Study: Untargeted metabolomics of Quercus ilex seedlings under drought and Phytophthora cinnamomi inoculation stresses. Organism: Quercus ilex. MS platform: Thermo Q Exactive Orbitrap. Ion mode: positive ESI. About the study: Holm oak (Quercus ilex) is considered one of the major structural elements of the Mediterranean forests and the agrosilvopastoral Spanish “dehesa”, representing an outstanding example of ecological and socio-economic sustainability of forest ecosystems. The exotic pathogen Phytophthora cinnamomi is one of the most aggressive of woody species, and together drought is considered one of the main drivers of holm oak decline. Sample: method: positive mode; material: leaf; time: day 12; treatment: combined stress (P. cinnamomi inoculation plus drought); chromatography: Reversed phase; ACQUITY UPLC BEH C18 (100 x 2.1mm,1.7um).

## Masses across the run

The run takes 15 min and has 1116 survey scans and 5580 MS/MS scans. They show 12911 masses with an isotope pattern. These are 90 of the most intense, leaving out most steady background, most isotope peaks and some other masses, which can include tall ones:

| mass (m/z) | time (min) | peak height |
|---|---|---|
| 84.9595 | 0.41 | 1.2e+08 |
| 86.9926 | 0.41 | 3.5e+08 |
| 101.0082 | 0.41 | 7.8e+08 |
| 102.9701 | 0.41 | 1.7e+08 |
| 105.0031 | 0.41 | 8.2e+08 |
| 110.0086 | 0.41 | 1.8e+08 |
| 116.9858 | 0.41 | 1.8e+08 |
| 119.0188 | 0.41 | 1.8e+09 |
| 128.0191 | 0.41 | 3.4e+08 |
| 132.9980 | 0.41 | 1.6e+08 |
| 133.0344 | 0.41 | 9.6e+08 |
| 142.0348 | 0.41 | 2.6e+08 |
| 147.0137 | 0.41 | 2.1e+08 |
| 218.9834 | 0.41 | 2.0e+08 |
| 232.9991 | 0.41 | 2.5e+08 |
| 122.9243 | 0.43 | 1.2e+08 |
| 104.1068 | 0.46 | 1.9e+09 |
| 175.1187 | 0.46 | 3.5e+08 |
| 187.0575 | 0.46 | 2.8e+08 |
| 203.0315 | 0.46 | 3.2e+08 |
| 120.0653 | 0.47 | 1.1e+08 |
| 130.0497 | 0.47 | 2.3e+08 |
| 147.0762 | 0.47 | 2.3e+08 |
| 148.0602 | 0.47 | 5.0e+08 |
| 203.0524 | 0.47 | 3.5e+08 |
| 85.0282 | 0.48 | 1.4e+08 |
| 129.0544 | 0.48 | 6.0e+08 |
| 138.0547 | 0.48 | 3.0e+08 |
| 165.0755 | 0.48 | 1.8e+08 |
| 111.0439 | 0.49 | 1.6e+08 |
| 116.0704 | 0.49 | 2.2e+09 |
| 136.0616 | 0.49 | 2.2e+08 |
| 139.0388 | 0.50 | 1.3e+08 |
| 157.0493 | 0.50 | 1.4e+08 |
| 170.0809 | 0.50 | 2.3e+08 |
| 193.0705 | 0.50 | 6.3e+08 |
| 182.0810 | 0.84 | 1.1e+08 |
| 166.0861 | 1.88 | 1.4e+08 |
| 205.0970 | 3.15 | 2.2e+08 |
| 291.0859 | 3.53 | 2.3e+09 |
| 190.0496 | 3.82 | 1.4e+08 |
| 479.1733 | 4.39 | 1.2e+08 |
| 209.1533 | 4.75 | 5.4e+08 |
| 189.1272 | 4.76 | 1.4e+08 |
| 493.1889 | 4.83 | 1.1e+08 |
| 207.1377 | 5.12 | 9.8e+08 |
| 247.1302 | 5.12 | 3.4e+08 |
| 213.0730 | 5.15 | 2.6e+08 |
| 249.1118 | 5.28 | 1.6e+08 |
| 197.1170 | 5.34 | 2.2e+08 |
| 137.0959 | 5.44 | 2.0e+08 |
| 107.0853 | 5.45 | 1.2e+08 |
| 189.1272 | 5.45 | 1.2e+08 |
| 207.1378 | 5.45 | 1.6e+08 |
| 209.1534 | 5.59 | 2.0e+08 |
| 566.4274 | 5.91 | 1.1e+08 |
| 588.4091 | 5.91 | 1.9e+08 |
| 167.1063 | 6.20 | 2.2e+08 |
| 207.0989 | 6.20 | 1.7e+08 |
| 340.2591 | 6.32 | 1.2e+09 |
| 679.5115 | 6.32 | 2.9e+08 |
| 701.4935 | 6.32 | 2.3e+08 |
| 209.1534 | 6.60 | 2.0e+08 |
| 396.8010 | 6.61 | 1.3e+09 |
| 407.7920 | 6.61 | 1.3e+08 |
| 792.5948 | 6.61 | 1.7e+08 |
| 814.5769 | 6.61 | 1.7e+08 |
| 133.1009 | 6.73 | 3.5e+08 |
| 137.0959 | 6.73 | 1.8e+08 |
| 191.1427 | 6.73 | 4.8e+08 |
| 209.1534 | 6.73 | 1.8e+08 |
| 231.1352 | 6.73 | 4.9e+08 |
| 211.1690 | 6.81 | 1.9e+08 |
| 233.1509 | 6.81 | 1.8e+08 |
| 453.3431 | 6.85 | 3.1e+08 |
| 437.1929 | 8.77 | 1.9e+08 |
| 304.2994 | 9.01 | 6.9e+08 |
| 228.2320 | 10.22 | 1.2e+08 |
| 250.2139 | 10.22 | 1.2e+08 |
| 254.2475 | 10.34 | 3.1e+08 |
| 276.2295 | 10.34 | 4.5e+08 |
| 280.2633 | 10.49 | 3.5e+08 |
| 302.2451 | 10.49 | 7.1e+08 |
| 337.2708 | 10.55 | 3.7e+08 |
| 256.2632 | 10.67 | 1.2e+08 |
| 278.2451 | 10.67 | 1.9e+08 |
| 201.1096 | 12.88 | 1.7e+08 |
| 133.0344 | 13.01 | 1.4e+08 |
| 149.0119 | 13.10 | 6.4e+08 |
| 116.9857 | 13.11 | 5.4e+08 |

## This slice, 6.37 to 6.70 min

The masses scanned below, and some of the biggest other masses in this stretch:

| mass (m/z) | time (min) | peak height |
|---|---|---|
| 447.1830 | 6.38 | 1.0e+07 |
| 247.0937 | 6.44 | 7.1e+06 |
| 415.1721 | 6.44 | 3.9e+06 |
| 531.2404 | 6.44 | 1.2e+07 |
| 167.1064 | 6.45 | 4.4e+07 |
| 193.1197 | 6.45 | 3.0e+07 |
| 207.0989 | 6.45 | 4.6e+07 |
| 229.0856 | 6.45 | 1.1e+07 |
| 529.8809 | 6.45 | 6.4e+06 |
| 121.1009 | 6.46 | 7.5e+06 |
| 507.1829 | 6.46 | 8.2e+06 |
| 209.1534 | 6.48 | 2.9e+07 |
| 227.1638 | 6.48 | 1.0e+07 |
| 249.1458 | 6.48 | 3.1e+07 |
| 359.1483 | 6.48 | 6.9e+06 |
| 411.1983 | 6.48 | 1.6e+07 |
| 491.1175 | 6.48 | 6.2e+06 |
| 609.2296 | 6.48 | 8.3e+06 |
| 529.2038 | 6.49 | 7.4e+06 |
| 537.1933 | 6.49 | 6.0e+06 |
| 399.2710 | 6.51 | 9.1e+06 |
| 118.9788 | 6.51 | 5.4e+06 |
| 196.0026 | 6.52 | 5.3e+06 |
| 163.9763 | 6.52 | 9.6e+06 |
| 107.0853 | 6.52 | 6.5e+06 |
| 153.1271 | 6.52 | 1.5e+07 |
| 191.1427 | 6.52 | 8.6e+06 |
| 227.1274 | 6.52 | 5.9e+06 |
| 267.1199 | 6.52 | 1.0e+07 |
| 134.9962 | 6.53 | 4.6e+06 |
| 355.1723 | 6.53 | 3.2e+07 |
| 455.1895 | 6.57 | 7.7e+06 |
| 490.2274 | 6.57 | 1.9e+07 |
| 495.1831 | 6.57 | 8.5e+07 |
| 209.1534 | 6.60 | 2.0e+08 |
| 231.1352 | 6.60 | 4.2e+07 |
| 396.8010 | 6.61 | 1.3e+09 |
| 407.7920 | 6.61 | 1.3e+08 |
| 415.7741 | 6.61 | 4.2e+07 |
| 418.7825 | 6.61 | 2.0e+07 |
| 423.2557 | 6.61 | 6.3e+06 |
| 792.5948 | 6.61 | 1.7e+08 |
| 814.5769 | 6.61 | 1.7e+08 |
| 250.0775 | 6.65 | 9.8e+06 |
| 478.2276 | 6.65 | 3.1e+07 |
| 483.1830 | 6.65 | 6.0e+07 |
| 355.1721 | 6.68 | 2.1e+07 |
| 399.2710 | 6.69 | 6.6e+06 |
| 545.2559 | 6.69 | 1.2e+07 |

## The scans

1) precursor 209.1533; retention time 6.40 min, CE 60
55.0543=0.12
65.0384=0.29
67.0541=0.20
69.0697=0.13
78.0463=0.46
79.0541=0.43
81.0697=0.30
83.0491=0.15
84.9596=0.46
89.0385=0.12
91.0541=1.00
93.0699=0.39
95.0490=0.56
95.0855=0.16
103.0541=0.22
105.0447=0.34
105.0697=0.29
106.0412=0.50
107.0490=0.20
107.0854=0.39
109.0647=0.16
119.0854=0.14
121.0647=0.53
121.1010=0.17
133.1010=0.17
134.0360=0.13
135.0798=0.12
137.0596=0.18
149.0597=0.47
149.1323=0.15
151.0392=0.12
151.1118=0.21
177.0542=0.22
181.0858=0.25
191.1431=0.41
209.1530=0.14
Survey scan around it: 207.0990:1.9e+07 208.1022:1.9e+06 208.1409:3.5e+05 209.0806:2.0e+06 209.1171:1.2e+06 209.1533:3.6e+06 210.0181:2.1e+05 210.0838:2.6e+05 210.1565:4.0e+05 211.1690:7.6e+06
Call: Composition C13H21O2+; not identified further. Confidence 1.00.
Annotated peaks:
- m/z 209.1530 C13H21O2+ precursor
- m/z 191.1431 C13H19O+ (H2O lost)
- m/z 151.1118 C10H15O+ (C3H6O lost)
- m/z 149.1323 C11H17+ (C2H4O2 lost)
- m/z 137.0596 C8H9O2+ (C5H12 lost)
- m/z 135.0798 C9H11O+ (C4H10O lost)
- m/z 133.1010 C10H13+ (C3H8O2 lost)
- m/z 121.1010 C9H13+ (C4H8O2 lost)
- m/z 121.0647 C8H9O+ (C5H12O lost)
- m/z 119.0854 C9H11+ (C4H10O2 lost)
- m/z 109.0647 C7H9O+
- m/z 107.0854 C8H11+
- m/z 107.0490 C7H7O+
- m/z 106.0412 C7H6O+•
- m/z 105.0697 C8H9+
- m/z 103.0541 C8H7+
- m/z 95.0855 C7H11+
- m/z 95.0490 C6H7O+
- m/z 93.0699 C7H9+
- m/z 91.0541 C7H7+
- m/z 89.0385 C7H5+
- m/z 83.0491 C5H7O+
- m/z 81.0697 C6H9+
- m/z 79.0541 C6H7+
- m/z 78.0463 C6H6+•
- m/z 69.0697 C5H9+
- m/z 67.0541 C5H7+
- m/z 65.0384 C5H5+
- m/z 55.0543 C4H7+

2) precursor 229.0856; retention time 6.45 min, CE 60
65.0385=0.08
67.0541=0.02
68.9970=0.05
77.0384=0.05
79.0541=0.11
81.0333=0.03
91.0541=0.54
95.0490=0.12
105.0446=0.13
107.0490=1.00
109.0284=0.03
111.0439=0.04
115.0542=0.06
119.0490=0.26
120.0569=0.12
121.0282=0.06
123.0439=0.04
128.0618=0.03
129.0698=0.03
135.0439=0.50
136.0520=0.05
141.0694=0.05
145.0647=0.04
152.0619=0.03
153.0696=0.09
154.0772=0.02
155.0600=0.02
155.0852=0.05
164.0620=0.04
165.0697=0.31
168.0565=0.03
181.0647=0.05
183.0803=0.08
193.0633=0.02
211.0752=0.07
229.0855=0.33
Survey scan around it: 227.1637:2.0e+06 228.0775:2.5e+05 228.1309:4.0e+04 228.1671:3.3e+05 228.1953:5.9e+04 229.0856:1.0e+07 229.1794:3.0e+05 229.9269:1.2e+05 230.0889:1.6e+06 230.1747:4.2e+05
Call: Likely formula C14H12O3 ([M+H]+, ion C14H13O3+). Confidence 0.98. Likely class: Stilbenes.
Possible structures for C14H12O3 [M+H]+ (probability):
- Resveratrol, Oc1ccc(C=Cc2cc(O)cc(O)c2)cc1 (0.29)
- 3-[(E)-2-(3-hydroxyphenyl)ethenyl]benzene-1,2-diol, Oc1cccc(C=Cc2cccc(O)c2O)c1 (0.08)
- 4-[(E)-2-(4-hydroxyphenyl)ethenyl]benzene-1,2-diol, Oc1ccc(C=Cc2ccc(O)c(O)c2)cc1 (0.07)
- other (0.56)
Annotated peaks:
- m/z 229.0855 C14H13O3+ precursor
- m/z 211.0752 C14H11O2+ (H2O lost)
- m/z 183.0803 C13H11O+ (CH2O2 lost)
- m/z 181.0647 C13H9O+ (CH4O2 lost)
- m/z 165.0697 C13H9+ (CH2O2 + H2O lost)
- m/z 155.0852 C12H11+ (C2H2O3 lost)
- m/z 153.0696 C12H9+ (C2H4O3 lost)
- m/z 141.0694 C11H9+ (C3H4O3 lost)
- m/z 135.0439 C8H7O2+ (C6H6O lost)
- m/z 123.0439 C7H7O2+
- m/z 121.0282 C7H5O2+
- m/z 120.0569 C8H8O+•
- m/z 119.0490 C8H7O+
- m/z 115.0542 C9H7+
- m/z 111.0439 C6H7O2+
- m/z 107.0490 C7H7O+
- m/z 95.0490 C6H7O+
- m/z 91.0541 C7H7+
- m/z 79.0541 C6H7+
- m/z 77.0384 C6H5+
- m/z 68.9970 C3HO2+
- m/z 65.0385 C5H5+

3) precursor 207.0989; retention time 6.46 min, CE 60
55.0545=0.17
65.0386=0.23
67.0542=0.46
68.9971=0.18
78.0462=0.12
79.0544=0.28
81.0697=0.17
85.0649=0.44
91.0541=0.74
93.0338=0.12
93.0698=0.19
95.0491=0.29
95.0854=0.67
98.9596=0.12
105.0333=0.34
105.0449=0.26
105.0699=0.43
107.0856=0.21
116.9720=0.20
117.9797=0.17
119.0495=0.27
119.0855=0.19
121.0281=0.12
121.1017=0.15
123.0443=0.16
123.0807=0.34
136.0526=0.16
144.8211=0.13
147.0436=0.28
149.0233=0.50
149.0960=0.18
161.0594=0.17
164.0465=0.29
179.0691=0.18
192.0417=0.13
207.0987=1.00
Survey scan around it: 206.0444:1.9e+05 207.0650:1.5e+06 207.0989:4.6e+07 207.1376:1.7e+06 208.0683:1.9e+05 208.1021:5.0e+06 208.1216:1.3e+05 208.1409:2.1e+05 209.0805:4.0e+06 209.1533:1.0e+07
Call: Composition C10H16NaO3+; not identified further. This ion alone may not settle the call. Confidence 0.98.
Annotated peaks:
- m/z 207.0987 C10H16NaO3+ precursor
- m/z 149.0960 C10H13O+
- m/z 123.0807 C8H11O+ (C2H5NaO2 lost)
- m/z 123.0443 C7H7O2+
- m/z 121.1017 C9H13+ (CH3NaO3 lost)
- m/z 119.0855 C9H11+
- m/z 119.0495 C8H7O+
- m/z 107.0856 C8H11+
- m/z 105.0699 C8H9+
- m/z 105.0333 C7H5O+
- m/z 95.0854 C7H11+
- m/z 95.0491 C6H7O+
- m/z 93.0698 C7H9+
- m/z 93.0338 C6H5O+
- m/z 91.0541 C7H7+
- m/z 85.0649 C5H9O+
- m/z 81.0697 C6H9+
- m/z 79.0544 C6H7+
- m/z 78.0462 C6H6+•
- m/z 68.9971 C3HO2+
- m/z 67.0542 C5H7+
- m/z 65.0386 C5H5+
- m/z 55.0545 C4H7+

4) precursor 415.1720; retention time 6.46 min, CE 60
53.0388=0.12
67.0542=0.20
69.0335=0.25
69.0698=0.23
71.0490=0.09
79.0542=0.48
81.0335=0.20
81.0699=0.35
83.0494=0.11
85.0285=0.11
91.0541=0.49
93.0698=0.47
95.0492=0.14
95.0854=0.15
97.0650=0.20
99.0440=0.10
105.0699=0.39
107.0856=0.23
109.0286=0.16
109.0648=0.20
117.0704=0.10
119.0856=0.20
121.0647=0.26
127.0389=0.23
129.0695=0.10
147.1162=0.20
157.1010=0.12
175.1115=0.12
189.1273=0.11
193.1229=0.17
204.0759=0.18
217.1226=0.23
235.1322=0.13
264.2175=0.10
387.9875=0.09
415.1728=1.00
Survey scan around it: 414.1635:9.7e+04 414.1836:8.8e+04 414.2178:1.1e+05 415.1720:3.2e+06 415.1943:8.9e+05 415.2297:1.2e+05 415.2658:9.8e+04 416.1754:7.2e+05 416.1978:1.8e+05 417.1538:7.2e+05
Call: By mass alone: 157.1010 C12H13+, 129.0695 C10H9+, 127.0389 C6H7O3+, 121.0647 C8H9O+, 119.0856 C9H11+, 109.0648 C7H9O+, 109.0286 C6H5O2+, 107.0856 C8H11+, 105.0699 C8H9+, 99.0440 C5H7O2+, 97.0650 C6H9O+, 95.0854 C7H11+, 95.0492 C6H7O+, 93.0698 C7H9+, 91.0541 C7H7+, 85.0285 C4H5O2+, 83.0494 C5H7O+, 81.0699 C6H9+, 81.0335 C5H5O+, 79.0542 C6H7+, 71.0490 C4H7O+, 69.0698 C5H9+, 69.0335 C4H5O+, 67.0542 C5H7+, 53.0388 C4H5+. Commonly read as 91.0541 (benzyl or tropylium), though other structures fit. Formula candidates: C21H28NaO7+, score 0.41. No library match.

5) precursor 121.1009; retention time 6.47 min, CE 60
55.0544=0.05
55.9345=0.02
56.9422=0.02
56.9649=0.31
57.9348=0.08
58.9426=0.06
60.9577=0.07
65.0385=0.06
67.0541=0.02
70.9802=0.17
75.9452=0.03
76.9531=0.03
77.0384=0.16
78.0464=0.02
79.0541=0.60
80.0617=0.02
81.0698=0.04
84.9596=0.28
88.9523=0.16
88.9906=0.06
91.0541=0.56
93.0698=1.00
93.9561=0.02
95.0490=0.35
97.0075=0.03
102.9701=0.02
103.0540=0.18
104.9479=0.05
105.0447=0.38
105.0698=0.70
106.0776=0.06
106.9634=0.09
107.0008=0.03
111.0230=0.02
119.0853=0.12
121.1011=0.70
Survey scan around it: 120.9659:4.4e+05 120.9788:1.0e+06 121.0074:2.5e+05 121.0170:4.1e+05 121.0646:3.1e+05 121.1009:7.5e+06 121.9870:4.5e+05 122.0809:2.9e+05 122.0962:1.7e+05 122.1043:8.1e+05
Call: Composition C9H13+; not identified further. Confidence 1.00.
Possible structures for C9H14O [M+H-H2O]+ (probability):
- 2-methylocta-3,5,7-trien-2-ol, C=CC=CC=CC(C)(C)O (0.05)
- nona-3,5,7-trien-2-ol, CC=CC=CC=CC(C)O (0.05)
- 2,6-dimethylhept-5-en-3-yn-2-ol, CC(C)=CC#CC(C)(C)O (0.04)
- other (0.86)
Annotated peaks:
- m/z 121.1011 C9H13+ precursor
- m/z 105.0698 C8H9+ (CH4 lost)
- m/z 93.0698 C7H9+ (C2H4 lost)
- m/z 91.0541 C7H7+ (C2H6 lost)
- m/z 81.0698 C6H9+ (C3H4 lost)
- m/z 79.0541 C6H7+ (C3H6 lost)
- m/z 77.0384 C6H5+ (C3H8 lost)
- m/z 65.0385 C5H5+ (C4H8 lost)
- m/z 55.0544 C4H7+ (C5H6 lost)

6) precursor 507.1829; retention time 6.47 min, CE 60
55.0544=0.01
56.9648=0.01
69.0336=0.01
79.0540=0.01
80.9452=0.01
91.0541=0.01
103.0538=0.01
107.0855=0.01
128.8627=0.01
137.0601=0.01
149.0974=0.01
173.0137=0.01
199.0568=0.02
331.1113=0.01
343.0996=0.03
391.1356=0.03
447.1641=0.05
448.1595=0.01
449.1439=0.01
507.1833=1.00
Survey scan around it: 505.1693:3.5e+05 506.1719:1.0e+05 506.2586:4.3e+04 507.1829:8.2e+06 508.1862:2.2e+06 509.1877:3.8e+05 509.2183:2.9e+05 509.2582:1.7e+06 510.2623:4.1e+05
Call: Likely formula C23H32O11 ([M+Na]+, ion C23H32NaO11+). Confidence 0.94.
Possible structures for C23H32O11 [M+Na]+ (probability):
- C=CCc1ccc(OC2OC(COC(=O)CC(C)(O)CC(=O)OC)C(O)C(O)C2O)c(OC)c1 (in silico) (0.12)
- other (0.88)
Annotated peaks:
- m/z 507.1833 C23H32NaO11+ precursor
- m/z 447.1641 C23H27O9+
- m/z 391.1356 C18H24NaO8+
- m/z 343.0996 C13H20NaO9+
- m/z 199.0568 C7H12NaO5+
- m/z 137.0601 C8H9O2+
- m/z 107.0855 C8H11+
- m/z 103.0538 C8H7+
- m/z 91.0541 C7H7+
- m/z 79.0540 C6H7+
- m/z 69.0336 C4H5O+
- m/z 55.0544 C4H7+

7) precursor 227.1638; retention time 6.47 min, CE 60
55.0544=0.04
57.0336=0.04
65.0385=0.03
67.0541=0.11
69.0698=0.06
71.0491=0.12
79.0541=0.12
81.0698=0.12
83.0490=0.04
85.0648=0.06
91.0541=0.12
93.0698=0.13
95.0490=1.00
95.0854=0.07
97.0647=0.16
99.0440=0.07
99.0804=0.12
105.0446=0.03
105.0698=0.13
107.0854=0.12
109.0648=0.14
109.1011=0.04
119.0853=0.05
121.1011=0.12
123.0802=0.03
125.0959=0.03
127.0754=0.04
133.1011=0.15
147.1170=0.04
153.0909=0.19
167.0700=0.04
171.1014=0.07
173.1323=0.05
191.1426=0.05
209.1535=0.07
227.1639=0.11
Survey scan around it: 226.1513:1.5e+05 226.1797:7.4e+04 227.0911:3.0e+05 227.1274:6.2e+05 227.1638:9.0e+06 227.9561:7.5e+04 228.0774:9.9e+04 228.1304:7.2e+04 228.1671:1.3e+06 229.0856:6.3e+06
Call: Likely formula C13H22O3 ([M+H]+, ion C13H23O3+). Confidence 0.93.
Annotated peaks:
- m/z 227.1639 C13H23O3+ precursor
- m/z 209.1535 C13H21O2+ (H2O lost)
- m/z 191.1426 C13H19O+ (2 H2O lost)
- m/z 173.1323 C13H17+ (3 H2O lost)
- m/z 171.1014 C9H15O3+ (C4H8 lost)
- m/z 153.0909 C9H13O2+ (C4H10O lost)
- m/z 147.1170 C11H15+
- m/z 133.1011 C10H13+
- m/z 127.0754 C7H11O2+
- m/z 121.1011 C9H13+
- m/z 119.0853 C9H11+
- m/z 109.1011 C8H13+
- m/z 109.0648 C7H9O+
- m/z 107.0854 C8H11+
- m/z 105.0698 C8H9+
- m/z 99.0804 C6H11O+
- m/z 99.0440 C5H7O2+
- m/z 97.0647 C6H9O+
- m/z 95.0854 C7H11+
- m/z 95.0490 C6H7O+
- m/z 93.0698 C7H9+
- m/z 91.0541 C7H7+
- m/z 85.0648 C5H9O+
- m/z 81.0698 C6H9+
- m/z 79.0541 C6H7+
- m/z 71.0491 C4H7O+
- m/z 69.0698 C5H9+
- m/z 67.0541 C5H7+
- m/z 57.0336 C3H5O+

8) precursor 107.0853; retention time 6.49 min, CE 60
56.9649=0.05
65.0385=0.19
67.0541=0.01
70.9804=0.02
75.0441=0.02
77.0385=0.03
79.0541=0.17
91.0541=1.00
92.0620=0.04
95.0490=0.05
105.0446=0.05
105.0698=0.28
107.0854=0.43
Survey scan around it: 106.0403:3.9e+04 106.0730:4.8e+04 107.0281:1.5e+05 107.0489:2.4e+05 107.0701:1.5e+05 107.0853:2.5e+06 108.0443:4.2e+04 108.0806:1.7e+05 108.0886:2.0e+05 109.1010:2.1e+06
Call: Composition C8H11+; not identified further. Confidence 1.00.
Annotated peaks:
- m/z 107.0854 C8H11+ precursor
- m/z 91.0541 C7H7+ (CH4 lost)
- m/z 79.0541 C6H7+ (C2H4 lost)
- m/z 65.0385 C5H5+ (C3H6 lost)

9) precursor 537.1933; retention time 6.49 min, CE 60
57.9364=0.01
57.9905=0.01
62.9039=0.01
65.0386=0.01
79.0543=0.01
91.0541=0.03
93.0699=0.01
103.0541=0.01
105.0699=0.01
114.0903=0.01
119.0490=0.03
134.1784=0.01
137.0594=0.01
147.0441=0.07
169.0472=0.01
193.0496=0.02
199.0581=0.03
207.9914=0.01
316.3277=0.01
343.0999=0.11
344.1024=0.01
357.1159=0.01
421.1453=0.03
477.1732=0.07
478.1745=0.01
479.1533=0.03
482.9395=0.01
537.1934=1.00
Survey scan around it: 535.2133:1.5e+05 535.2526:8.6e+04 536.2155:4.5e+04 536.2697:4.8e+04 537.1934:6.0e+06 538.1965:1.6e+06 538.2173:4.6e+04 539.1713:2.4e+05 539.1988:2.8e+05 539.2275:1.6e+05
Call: Likely formula C24H34O12 ([M+Na]+, ion C24H34NaO12+). Confidence 0.96.
Annotated peaks:
- m/z 537.1934 C24H34NaO12+ precursor
- m/z 477.1732 C22H30NaO10+ (C2H4O2 lost)
- m/z 421.1453 C19H26NaO9+
- m/z 357.1159 C14H22NaO9+
- m/z 343.0999 C13H20NaO9+
- m/z 199.0581 C7H12NaO5+
- m/z 193.0496 C10H9O4+
- m/z 169.0472 C6H10NaO4+
- m/z 147.0441 C9H7O2+
- m/z 137.0594 C8H9O2+
- m/z 119.0490 C8H7O+
- m/z 105.0699 C8H9+
- m/z 103.0541 C8H7+
- m/z 93.0699 C7H9+
- m/z 91.0541 C7H7+
- m/z 79.0543 C6H7+
- m/z 65.0386 C5H5+

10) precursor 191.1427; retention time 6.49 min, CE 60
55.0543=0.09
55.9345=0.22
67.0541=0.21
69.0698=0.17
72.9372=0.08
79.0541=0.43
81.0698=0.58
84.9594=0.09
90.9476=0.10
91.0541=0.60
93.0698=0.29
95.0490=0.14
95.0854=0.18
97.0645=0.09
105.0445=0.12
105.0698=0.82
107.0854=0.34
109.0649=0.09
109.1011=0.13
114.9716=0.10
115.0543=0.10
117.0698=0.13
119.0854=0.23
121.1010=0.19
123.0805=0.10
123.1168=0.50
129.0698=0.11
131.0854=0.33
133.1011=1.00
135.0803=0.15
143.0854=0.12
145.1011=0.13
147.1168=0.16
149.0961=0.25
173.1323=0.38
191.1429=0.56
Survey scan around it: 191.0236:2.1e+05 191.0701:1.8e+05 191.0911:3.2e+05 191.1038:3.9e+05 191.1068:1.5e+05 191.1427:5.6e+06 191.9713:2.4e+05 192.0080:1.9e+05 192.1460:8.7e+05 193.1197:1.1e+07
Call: Composition C13H19O+; not identified further. Confidence 1.00.
Annotated peaks:
- m/z 191.1429 C13H19O+ precursor
- m/z 173.1323 C13H17+ (H2O lost)
- m/z 149.0961 C10H13O+ (C3H6 lost)
- m/z 147.1168 C11H15+ (C2H4O lost)
- m/z 145.1011 C11H13+ (C2H6O lost)
- m/z 143.0854 C11H11+
- m/z 135.0803 C9H11O+ (C4H8 lost)
- m/z 133.1011 C10H13+ (C3H6O lost)
- m/z 131.0854 C10H11+ (C3H8O lost)
- m/z 129.0698 C10H9+
- m/z 123.1168 C9H15+ (C4H4O lost)
- m/z 123.0805 C8H11O+ (C5H8 lost)
- m/z 121.1010 C9H13+ (C4H6O lost)
- m/z 119.0854 C9H11+ (C4H8O lost)
- m/z 117.0698 C9H9+ (C4H10O lost)
- m/z 109.1011 C8H13+ (C5H6O lost)
- m/z 109.0649 C7H9O+ (C6H10 lost)
- m/z 107.0854 C8H11+ (C5H8O lost)
- m/z 105.0698 C8H9+ (C5H10O lost)
- m/z 97.0645 C6H9O+ (C7H10 lost)
- m/z 95.0854 C7H11+ (C6H8O lost)
- m/z 95.0490 C6H7O+ (C7H12 lost)
- m/z 93.0698 C7H9+ (C6H10O lost)
- m/z 91.0541 C7H7+
- m/z 81.0698 C6H9+
- m/z 79.0541 C6H7+
- m/z 69.0698 C5H9+
- m/z 67.0541 C5H7+
- m/z 55.0543 C4H7+

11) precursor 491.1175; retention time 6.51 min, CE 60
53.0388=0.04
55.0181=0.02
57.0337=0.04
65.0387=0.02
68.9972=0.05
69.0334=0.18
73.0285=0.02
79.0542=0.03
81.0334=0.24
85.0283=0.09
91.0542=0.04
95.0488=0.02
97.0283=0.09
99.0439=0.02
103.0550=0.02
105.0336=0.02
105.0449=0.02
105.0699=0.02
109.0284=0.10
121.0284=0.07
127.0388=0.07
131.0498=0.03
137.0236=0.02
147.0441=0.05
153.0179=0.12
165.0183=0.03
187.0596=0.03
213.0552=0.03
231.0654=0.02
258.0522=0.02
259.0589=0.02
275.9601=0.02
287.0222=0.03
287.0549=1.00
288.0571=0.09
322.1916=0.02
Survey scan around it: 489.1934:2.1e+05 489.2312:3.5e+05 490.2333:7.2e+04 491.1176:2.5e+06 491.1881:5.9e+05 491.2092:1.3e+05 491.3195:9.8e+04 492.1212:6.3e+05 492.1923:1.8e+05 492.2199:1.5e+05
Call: Likely kaempferol-O-acetylhexoside, CC(=O)OCC1OC(Oc2c(-c3ccc(O)cc3)oc3cc(O)cc(O)c3c2=O)C(O)C(O)C1O or a close isomer (C23H22O12, [M+H]+). Confidence 0.86. Likely class: Flavonoids.
Possible structures for C23H22O12 [M+H]+ (probability):
- kaempferol-O-acetylhexoside, CC(=O)OCC1OC(Oc2c(-c3ccc(O)cc3)oc3cc(O)cc(O)c3c2=O)C(O)C(O)C1O (0.20)
- other (0.80)
Annotated peaks:
- m/z 287.0549 C15H11O6+
- m/z 153.0179 C7H5O4+
- m/z 147.0441 C9H7O2+
- m/z 127.0388 C6H7O3+
- m/z 121.0284 C7H5O2+
- m/z 109.0284 C6H5O2+
- m/z 97.0283 C5H5O2+
- m/z 91.0542 C7H7+
- m/z 85.0283 C4H5O2+
- m/z 81.0334 C5H5O+
- m/z 69.0334 C4H5O+
- m/z 68.9972 C3HO2+
- m/z 53.0388 C4H5+

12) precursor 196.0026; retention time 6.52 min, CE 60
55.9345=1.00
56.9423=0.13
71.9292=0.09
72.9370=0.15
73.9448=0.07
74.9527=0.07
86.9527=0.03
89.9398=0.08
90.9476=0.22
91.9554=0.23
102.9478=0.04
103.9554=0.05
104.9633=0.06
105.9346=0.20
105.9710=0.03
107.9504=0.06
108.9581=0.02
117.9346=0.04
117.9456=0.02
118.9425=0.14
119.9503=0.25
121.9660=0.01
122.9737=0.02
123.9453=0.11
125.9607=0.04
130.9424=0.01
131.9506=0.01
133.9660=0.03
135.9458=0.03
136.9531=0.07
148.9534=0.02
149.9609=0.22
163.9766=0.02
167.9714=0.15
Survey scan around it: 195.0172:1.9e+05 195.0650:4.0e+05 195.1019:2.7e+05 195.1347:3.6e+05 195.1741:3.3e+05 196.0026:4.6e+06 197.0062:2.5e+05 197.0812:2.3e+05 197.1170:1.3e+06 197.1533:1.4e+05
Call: Reads as inorganic or metal-containing ion. Confidence 0.80.

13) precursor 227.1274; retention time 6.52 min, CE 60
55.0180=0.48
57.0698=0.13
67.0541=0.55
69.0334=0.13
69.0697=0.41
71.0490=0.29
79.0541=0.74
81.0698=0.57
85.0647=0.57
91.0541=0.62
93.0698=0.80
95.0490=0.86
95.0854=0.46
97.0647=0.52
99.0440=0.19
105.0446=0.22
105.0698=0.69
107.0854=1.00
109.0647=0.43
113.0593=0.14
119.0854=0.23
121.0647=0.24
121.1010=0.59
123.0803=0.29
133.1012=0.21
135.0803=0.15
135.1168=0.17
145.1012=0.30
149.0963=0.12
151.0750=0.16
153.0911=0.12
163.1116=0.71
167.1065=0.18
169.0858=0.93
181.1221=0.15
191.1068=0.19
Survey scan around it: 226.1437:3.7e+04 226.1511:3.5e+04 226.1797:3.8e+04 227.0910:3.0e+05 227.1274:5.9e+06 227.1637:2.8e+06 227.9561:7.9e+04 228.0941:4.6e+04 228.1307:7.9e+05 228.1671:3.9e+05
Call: Likely formula C12H18O4 ([M+H]+, ion C12H19O4+). Confidence 0.89.
Annotated peaks:
- m/z 191.1068 C12H15O2+ (2 H2O lost)
- m/z 181.1221 C11H17O2+ (CH2O2 lost)
- m/z 169.0858 C9H13O3+ (C3H6O lost)
- m/z 167.1065 C10H15O2+ (C2H4O2 lost)
- m/z 163.1116 C11H15O+ (CH2O2 + H2O lost)
- m/z 153.0911 C9H13O2+ (C3H6O2 lost)
- m/z 151.0750 C9H11O2+ (C3H8O2 lost)
- m/z 149.0963 C10H13O+ (C2H6O3 lost)
- m/z 145.1012 C11H13+
- m/z 135.1168 C10H15+ (C2H4O4 lost)
- m/z 135.0803 C9H11O+ (C3H8O3 lost)
- m/z 133.1012 C10H13+ (C2H6O4 lost)
- m/z 123.0803 C8H11O+
- m/z 121.1010 C9H13+
- m/z 121.0647 C8H9O+
- m/z 119.0854 C9H11+
- m/z 113.0593 C6H9O2+
- m/z 109.0647 C7H9O+
- m/z 107.0854 C8H11+
- m/z 105.0698 C8H9+
- m/z 99.0440 C5H7O2+
- m/z 97.0647 C6H9O+
- m/z 95.0854 C7H11+
- m/z 95.0490 C6H7O+
- m/z 93.0698 C7H9+
- m/z 91.0541 C7H7+
- m/z 85.0647 C5H9O+
- m/z 81.0698 C6H9+
- m/z 79.0541 C6H7+
- m/z 71.0490 C4H7O+
- m/z 69.0697 C5H9+
- m/z 69.0334 C4H5O+
- m/z 67.0541 C5H7+
- m/z 57.0698 C4H9+
- m/z 55.0180 C3H3O+

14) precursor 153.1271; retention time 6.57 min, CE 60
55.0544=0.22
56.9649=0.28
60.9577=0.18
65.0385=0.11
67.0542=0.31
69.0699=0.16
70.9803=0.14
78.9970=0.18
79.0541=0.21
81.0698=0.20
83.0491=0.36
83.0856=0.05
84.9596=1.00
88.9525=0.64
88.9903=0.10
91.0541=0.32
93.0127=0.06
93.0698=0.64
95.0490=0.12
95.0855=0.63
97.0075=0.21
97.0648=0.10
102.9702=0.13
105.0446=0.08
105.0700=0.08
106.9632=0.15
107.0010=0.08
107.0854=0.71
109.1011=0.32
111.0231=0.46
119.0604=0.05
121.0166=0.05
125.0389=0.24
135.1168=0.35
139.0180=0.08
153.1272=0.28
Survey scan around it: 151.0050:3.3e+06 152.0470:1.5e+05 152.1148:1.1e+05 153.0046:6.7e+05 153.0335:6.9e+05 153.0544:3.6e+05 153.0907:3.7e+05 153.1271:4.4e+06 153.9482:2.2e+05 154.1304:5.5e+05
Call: Likely formula C10H16O ([M+H]+, ion C10H17O+). Confidence 0.74.
Possible structures for C10H16O [M+H]+ (probability):
- Isopulegone, C=C(C)C1CCC(C)CC1=O (0.06)
- dihydrocarvone, C=C(C)C1CCC(C)C(=O)C1 (0.05)
- alpha-Campholenal, CC1=CCC(CC=O)C1(C)C (0.04)
- other (0.85)
Annotated peaks:
- m/z 153.1272 C10H17O+ precursor
- m/z 135.1168 C10H15+ (H2O lost)
- m/z 109.1011 C8H13+ (C2H4O lost)
- m/z 107.0854 C8H11+ (C2H6O lost)
- m/z 105.0700 C8H9+
- m/z 97.0648 C6H9O+ (C4H8 lost)
- m/z 95.0855 C7H11+ (C3H6O lost)
- m/z 95.0490 C6H7O+ (C4H10 lost)
- m/z 93.0698 C7H9+ (C3H8O lost)
- m/z 91.0541 C7H7+
- m/z 83.0856 C6H11+ (C4H6O lost)
- m/z 83.0491 C5H7O+ (C5H10 lost)
- m/z 81.0698 C6H9+ (C4H8O lost)
- m/z 79.0541 C6H7+ (C4H10O lost)
- m/z 69.0699 C5H9+ (C5H8O lost)
- m/z 67.0542 C5H7+ (C5H10O lost)
- m/z 65.0385 C5H5+ (C5H12O lost)
- m/z 55.0544 C4H7+ (C6H10O lost)

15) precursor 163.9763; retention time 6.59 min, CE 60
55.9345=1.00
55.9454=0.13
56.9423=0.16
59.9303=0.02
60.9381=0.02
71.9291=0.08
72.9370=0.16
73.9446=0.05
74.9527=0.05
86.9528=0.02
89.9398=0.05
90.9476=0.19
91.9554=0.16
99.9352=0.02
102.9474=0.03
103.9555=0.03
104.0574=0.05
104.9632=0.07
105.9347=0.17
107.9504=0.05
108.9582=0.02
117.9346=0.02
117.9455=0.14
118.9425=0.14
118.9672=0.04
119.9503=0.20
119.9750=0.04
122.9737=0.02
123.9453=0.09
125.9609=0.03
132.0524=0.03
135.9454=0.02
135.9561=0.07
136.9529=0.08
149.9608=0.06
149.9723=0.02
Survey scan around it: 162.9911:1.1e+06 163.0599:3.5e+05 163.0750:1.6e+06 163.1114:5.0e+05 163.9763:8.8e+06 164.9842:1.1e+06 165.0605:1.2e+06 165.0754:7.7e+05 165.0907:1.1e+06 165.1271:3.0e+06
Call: Reads as inorganic or metal-containing ion. Confidence 0.80.

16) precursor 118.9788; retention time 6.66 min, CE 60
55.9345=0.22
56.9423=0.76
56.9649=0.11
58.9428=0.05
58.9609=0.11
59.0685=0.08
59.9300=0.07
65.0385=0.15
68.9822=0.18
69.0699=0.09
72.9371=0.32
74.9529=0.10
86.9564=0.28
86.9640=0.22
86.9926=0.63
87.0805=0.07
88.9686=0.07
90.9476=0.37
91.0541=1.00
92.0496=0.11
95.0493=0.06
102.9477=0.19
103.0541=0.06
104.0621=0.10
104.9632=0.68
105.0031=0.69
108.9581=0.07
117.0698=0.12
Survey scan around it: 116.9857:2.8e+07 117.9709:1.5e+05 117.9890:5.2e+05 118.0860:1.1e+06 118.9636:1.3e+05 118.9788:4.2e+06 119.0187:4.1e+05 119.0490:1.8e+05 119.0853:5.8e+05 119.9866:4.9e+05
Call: Reads as inorganic or metal-containing ion. Confidence 0.80.

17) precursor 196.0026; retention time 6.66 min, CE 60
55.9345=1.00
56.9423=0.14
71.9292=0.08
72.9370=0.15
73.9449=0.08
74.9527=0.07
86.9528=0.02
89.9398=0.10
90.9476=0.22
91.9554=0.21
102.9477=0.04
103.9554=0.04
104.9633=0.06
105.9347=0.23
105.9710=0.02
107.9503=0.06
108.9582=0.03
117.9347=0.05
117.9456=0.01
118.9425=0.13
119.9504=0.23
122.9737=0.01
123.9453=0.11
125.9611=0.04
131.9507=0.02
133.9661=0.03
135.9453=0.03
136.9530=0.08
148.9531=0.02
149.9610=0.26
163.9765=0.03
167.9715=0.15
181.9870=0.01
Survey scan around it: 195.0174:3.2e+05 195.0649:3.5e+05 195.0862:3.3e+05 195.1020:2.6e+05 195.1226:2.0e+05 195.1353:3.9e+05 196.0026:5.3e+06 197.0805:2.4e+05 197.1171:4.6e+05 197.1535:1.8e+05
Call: Reads as inorganic or metal-containing ion. Confidence 0.80.

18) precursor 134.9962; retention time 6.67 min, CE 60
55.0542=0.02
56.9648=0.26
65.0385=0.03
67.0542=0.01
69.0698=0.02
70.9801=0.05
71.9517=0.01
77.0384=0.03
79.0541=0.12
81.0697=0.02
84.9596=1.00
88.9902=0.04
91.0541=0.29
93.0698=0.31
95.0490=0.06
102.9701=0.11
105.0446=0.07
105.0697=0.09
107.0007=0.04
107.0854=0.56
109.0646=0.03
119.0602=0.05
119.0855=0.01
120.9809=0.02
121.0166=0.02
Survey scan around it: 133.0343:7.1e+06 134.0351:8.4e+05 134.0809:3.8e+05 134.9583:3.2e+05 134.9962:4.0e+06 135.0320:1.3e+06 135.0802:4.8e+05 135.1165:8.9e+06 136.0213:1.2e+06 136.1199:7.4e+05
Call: Reads as inorganic or metal-containing ion. Confidence 0.80. The spectrum may be mixed.

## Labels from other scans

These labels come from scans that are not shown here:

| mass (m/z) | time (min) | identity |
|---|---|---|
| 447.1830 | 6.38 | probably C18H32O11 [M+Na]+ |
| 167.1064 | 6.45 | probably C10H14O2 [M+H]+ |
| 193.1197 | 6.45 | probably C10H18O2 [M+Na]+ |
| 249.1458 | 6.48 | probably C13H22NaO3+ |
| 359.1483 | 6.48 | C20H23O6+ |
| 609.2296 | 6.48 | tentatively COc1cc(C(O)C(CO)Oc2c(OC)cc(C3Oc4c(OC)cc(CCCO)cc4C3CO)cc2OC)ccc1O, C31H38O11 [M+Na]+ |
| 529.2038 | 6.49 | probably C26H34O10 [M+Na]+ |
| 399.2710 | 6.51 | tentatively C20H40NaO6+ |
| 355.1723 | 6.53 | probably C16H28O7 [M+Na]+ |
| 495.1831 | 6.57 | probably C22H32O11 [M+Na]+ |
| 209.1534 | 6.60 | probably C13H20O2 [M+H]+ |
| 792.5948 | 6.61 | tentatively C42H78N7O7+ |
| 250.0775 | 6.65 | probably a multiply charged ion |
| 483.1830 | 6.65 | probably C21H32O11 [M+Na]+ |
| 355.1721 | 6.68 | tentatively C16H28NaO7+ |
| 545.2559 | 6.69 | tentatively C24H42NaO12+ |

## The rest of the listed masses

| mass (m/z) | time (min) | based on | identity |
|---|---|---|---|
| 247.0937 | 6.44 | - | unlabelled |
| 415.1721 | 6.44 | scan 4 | unlabelled |
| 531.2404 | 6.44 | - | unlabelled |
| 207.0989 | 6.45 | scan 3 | probably C10H16NaO3+ |
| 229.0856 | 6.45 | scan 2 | probably C14H12O3 [M+H]+ |
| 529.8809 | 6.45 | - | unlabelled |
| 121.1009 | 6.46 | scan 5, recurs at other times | C9H13+ (perhaps background, or a peak's tail) |
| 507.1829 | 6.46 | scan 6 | probably C23H32O11 [M+Na]+ |
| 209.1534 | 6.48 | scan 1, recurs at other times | C13H21O2+ (perhaps background, or a peak's tail) |
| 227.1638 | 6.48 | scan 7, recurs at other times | probably C13H22O3 [M+H]+ (perhaps background, or a peak's tail) |
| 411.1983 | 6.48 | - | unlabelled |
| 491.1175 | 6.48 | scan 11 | likely kaempferol-O-acetylhexoside or an isomer, C23H22O12 [M+H]+ |
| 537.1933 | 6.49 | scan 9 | probably C24H34O12 [M+Na]+ |
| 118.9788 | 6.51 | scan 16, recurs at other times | probably an inorganic or metal-containing ion (perhaps background, or a peak's tail) |
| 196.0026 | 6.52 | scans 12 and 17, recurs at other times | probably an inorganic or metal-containing ion (perhaps background, or a peak's tail) |
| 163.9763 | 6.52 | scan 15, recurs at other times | probably an inorganic or metal-containing ion (perhaps background, or a peak's tail) |
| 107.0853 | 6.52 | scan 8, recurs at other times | C8H11+ (perhaps background, or a peak's tail) |
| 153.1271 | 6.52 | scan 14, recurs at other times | probably C10H16O [M+H]+ (perhaps background, or a peak's tail) |
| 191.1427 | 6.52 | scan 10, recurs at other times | C13H19O+ (perhaps background, or a peak's tail) |
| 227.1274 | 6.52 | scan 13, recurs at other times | probably C12H18O4 [M+H]+ (perhaps background, or a peak's tail) |
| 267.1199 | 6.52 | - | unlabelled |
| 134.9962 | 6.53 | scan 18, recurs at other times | probably an inorganic or metal-containing ion (perhaps background, or a peak's tail) |
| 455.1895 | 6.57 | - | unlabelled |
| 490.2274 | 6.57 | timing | probably [M+NH4]+ of the molecule that gives 495.1831 (C22H32O11) |
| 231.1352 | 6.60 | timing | probably [M+Na]+ of the molecule that gives 209.1534 (C13H20O2) |
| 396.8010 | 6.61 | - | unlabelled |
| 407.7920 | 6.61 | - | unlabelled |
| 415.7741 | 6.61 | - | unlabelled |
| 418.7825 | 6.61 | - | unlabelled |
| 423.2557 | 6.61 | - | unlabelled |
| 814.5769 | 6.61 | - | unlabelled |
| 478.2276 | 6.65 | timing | probably [M+NH4]+ of the molecule that gives 483.1830 (C21H32O11) |
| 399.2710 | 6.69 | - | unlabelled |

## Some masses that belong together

- At 6.57 min, 2 masses probably come from one molecule, C22H32O11: 495.1831 [M+Na]+ and 490.2274 [M+NH4]+.
- At 6.60 min, 2 masses probably come from one molecule, C13H20O2: 209.1534 [M+H]+ and 231.1352 [M+Na]+.
- At 6.65 min, 2 masses probably come from one molecule, C21H32O11: 483.1830 [M+Na]+ and 478.2276 [M+NH4]+.